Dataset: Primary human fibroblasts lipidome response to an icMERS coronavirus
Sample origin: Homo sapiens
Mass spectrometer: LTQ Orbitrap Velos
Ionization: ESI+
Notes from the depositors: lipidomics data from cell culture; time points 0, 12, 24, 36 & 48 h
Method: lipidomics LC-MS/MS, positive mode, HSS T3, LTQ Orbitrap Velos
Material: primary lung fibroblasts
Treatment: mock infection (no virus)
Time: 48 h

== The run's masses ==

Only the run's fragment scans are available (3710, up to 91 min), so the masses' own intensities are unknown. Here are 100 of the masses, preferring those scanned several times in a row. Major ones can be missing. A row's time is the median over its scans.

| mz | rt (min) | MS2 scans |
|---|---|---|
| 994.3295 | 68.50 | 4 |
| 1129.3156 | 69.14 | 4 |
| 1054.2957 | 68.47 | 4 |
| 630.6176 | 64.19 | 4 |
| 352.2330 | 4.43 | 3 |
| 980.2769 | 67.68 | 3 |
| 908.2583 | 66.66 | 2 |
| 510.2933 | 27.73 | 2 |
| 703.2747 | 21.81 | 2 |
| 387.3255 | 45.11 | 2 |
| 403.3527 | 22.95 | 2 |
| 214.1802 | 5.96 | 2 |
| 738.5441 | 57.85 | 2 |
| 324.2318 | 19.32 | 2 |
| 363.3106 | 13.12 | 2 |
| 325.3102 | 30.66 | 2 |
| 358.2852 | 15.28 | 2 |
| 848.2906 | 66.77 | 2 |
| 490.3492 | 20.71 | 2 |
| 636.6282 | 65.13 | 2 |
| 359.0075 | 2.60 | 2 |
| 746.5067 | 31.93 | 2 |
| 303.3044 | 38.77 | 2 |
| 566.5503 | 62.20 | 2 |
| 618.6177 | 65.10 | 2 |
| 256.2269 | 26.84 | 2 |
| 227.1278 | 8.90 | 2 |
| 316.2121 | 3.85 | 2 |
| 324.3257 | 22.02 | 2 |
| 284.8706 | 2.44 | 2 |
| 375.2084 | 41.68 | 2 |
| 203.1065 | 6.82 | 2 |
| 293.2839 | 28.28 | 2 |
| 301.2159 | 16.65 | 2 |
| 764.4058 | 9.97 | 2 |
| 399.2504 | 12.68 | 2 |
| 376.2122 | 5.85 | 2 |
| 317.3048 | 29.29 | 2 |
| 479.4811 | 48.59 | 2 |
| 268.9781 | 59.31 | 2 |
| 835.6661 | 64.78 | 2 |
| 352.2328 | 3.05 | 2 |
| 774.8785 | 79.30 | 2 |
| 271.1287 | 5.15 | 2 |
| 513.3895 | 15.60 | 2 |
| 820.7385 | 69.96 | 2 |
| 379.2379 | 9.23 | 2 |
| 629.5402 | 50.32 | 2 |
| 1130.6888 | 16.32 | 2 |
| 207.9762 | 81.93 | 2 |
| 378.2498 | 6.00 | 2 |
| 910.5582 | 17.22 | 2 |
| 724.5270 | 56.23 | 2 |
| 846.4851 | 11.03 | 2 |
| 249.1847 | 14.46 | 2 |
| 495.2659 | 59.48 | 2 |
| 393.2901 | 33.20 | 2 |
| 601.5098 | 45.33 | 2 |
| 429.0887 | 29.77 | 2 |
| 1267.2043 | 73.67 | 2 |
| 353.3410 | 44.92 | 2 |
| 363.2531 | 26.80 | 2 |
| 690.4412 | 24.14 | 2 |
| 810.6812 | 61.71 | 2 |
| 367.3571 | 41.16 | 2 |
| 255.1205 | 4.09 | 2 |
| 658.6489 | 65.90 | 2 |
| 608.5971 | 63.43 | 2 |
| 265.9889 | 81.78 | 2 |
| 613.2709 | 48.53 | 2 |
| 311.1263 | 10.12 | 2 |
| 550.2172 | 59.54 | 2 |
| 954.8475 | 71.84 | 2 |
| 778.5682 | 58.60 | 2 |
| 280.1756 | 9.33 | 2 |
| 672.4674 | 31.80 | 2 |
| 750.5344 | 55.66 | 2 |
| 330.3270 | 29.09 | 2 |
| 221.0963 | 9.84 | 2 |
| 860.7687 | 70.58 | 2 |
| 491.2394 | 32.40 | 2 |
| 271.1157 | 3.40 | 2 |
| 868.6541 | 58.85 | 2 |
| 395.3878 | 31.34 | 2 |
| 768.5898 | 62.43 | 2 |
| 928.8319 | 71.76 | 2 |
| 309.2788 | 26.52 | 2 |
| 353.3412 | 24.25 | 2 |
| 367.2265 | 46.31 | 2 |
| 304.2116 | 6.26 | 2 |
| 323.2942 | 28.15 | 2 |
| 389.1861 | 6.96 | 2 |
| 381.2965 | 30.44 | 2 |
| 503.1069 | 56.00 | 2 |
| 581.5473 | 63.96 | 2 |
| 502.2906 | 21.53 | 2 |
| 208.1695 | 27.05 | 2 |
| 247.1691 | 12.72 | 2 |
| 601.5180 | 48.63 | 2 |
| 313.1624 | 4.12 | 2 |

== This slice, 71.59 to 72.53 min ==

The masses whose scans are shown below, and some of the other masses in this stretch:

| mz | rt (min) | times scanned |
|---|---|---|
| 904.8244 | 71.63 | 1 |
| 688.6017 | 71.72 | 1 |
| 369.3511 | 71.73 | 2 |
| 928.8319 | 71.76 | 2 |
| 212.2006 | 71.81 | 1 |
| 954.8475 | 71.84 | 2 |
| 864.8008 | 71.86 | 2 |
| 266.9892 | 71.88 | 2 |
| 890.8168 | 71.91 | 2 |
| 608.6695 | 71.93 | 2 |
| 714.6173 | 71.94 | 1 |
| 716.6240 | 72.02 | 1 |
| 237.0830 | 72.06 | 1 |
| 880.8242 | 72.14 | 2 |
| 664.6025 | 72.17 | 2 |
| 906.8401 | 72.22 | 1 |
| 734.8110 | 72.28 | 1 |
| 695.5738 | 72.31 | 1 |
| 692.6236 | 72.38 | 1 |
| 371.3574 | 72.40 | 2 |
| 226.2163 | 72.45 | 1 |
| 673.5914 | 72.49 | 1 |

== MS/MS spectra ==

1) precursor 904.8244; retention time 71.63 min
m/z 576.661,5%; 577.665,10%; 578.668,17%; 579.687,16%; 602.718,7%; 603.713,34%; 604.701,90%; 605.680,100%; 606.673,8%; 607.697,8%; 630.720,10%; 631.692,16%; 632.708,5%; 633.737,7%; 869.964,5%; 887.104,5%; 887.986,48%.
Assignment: Tentative composition C57H108NO6+. The selected precursor is its M+2 isotope peak.

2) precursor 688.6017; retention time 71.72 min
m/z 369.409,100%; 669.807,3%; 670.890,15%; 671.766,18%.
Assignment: Probably CE 20:5, C47H74O2, as [M+NH4]+. This scan alone may not settle the call.
Annotated peaks:
- m/z 369.409 C25H53O+

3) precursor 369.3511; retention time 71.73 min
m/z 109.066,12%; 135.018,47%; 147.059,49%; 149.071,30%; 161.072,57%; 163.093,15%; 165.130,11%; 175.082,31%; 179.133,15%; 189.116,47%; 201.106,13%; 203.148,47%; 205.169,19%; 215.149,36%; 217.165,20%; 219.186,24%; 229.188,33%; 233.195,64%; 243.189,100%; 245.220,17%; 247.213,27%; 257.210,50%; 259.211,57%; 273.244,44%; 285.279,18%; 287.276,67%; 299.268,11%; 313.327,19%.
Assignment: Ion formula C27H45+; adduct and structure open. This scan alone may not settle the call. Much of the strong signal is not assigned to this ion.

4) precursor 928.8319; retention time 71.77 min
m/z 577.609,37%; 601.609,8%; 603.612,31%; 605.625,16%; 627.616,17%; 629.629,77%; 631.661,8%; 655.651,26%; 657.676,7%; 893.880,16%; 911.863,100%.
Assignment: Tentative composition C59H110NO6+.

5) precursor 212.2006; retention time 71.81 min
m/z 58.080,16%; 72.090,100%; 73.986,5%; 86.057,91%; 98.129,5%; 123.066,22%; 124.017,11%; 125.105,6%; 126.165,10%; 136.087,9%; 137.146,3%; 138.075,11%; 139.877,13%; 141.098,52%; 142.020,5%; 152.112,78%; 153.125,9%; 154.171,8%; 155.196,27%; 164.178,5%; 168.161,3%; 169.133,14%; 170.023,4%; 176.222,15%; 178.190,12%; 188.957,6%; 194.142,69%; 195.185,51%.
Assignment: Tentative composition C13H26NO+. Much of the strong signal is not assigned to this ion.

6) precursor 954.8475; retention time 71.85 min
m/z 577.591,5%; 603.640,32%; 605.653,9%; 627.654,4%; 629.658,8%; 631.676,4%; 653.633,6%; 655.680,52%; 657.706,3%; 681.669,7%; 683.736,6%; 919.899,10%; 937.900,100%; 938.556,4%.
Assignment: Tentative composition C61H112NO6+. Much of the strong signal is not assigned to this ion.

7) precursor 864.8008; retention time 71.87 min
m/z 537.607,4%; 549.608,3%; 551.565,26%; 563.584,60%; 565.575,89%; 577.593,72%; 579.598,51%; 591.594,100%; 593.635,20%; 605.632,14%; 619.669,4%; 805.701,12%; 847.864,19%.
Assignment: Tentative composition C54H106NO6+.

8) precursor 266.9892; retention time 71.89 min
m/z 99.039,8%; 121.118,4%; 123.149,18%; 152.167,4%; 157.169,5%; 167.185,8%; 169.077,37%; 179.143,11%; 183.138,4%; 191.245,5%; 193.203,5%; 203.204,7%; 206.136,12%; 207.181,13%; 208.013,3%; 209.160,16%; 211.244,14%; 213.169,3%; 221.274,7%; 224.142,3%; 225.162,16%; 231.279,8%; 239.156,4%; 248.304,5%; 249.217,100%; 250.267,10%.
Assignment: Likely inorganic or metal-containing ion. This scan alone may not settle the call.

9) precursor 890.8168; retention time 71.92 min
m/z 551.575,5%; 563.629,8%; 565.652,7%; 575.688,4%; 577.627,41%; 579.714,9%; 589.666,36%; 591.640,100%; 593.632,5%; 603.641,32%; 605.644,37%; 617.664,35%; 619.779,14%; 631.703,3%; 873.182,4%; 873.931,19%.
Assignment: Ion formula C56H108NO6+; adduct and structure open. This scan alone may not settle the call.

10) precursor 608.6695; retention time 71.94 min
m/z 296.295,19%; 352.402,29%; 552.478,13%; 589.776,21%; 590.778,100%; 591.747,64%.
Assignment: Tentative composition C41H86NO+.

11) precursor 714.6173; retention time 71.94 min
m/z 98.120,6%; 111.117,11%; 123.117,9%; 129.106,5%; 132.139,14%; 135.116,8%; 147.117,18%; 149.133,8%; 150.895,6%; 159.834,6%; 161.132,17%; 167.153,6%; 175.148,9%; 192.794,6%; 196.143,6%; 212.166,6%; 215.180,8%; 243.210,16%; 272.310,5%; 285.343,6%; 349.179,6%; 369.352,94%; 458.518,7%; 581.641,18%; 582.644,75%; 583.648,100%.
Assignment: Ion formula C49H80NO2+; adduct and structure open.

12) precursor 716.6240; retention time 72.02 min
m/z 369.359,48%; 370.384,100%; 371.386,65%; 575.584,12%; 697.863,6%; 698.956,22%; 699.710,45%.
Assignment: Ion formula C49H80NO2+; adduct and structure open. The selected precursor is its M+2 isotope peak.

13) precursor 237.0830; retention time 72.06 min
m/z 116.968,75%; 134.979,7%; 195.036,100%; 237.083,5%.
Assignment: Likely inorganic or metal-containing ion.

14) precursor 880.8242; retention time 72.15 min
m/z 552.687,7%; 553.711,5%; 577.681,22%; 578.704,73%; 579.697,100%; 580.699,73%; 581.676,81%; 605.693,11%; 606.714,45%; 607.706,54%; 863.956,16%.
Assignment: Tentative composition C55H108NO6+. The selected precursor is its M+2 isotope peak.

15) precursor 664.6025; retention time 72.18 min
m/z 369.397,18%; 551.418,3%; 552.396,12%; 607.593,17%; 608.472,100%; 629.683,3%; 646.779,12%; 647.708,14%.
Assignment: Tentative composition C45H78NO2+. This scan alone may not settle the call. Much of the strong signal is not assigned to this ion.

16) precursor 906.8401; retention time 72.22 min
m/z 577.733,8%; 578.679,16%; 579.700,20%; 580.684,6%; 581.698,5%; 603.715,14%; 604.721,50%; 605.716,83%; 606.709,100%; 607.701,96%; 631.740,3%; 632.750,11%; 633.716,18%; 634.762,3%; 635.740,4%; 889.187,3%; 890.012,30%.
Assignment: Tentative composition C57H110NO6+. The selected precursor is its M+2 isotope peak.

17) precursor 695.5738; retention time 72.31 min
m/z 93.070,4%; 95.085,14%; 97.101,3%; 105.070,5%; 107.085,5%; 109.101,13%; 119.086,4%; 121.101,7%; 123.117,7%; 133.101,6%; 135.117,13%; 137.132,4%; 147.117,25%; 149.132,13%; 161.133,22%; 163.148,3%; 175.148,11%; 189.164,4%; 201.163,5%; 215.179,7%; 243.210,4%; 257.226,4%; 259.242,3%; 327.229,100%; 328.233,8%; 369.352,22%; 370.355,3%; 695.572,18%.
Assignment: Probably CE 20:4, C47H76O2, as [M+Na]+.
Annotated peaks:
- m/z 95.085 C7H11+
- m/z 105.070 C8H9+
- m/z 107.085 C8H11+
- m/z 109.101 C8H13+
- m/z 119.086 C9H11+
- m/z 121.101 C9H13+
- m/z 123.117 C9H15+
- m/z 133.101 C10H13+
- m/z 135.117 C10H15+
- m/z 147.117 C11H15+
- m/z 149.132 C11H17+
- m/z 161.133 C12H17+
- m/z 175.148 C13H19+
- m/z 189.164 C14H21+
- m/z 201.163 C15H21+
- m/z 215.179 C16H23+
- m/z 243.210 C18H27+
- m/z 257.226 C19H29+
- m/z 327.229 C20H32NaO2+
- m/z 369.352 C27H45+
- m/z 695.572 precursor

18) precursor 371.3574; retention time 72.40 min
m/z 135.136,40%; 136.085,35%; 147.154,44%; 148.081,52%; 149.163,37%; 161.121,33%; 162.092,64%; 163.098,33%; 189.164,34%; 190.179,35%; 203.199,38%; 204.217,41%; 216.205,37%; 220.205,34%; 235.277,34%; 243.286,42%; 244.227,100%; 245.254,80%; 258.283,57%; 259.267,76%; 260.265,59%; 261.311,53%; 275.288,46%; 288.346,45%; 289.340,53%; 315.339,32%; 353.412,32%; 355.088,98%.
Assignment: Small ions: 163.098 C8H11N4+.

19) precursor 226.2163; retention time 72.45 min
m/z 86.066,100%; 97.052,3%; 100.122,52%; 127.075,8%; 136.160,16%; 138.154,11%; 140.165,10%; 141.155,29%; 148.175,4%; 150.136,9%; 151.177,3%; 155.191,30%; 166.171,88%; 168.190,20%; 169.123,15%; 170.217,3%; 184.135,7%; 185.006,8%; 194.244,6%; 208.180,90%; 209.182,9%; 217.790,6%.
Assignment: Tentative composition C14H28NO+. Much of the strong signal is not assigned to this ion.

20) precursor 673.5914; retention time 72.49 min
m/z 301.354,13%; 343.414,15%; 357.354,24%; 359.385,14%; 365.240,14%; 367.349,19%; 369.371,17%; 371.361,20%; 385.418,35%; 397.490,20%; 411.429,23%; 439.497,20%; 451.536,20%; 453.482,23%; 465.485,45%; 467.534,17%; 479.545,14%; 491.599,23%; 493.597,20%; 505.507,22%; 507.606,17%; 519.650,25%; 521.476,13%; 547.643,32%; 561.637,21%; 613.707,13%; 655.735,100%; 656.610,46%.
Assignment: Tentative composition C47H77O2+. This ion alone may not settle the call. Much of the strong signal is not assigned to this ion.

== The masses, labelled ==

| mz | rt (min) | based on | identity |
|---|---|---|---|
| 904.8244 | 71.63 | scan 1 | perhaps an isotope peak of C57H108NO6+ |
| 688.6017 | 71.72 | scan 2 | likely CE 20:5, C47H74O2 [M+NH4]+ |
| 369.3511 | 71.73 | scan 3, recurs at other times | probably C27H45+ (the spectrum may be mixed) (perhaps background, or a peak's tail) |
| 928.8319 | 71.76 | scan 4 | tentatively C59H110NO6+ |
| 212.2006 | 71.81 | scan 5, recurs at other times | tentatively C13H26NO+ (the spectrum may be mixed) (perhaps background, or a peak's tail) |
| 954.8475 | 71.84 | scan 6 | tentatively C61H112NO6+ (the spectrum may be mixed) |
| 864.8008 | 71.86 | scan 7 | tentatively C54H106NO6+ |
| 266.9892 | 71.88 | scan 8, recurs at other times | probably an inorganic or metal-containing ion (perhaps background, or a peak's tail) |
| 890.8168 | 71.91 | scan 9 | probably C56H108NO6+ |
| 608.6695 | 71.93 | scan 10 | tentatively C41H86NO+ |
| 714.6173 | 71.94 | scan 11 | probably C49H80NO2+ |
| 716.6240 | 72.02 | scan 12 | perhaps an isotope peak of C49H80NO2+ |
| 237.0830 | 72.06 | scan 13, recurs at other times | probably an inorganic or metal-containing ion (perhaps background, or a peak's tail) |
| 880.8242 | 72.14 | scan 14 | perhaps an isotope peak of C55H108NO6+ |
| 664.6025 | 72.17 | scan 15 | tentatively C45H78NO2+ (the spectrum may be mixed) |
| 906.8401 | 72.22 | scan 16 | perhaps an isotope peak of C57H110NO6+ |
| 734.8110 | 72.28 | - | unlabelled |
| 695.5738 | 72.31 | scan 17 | likely CE 20:4, C47H76O2 [M+Na]+ |
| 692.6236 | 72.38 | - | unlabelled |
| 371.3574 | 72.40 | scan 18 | unlabelled |
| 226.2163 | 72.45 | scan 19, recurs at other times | tentatively C14H28NO+ (the spectrum may be mixed) (perhaps background, or a peak's tail) |
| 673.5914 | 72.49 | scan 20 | tentatively C47H77O2+ (the spectrum may be mixed) |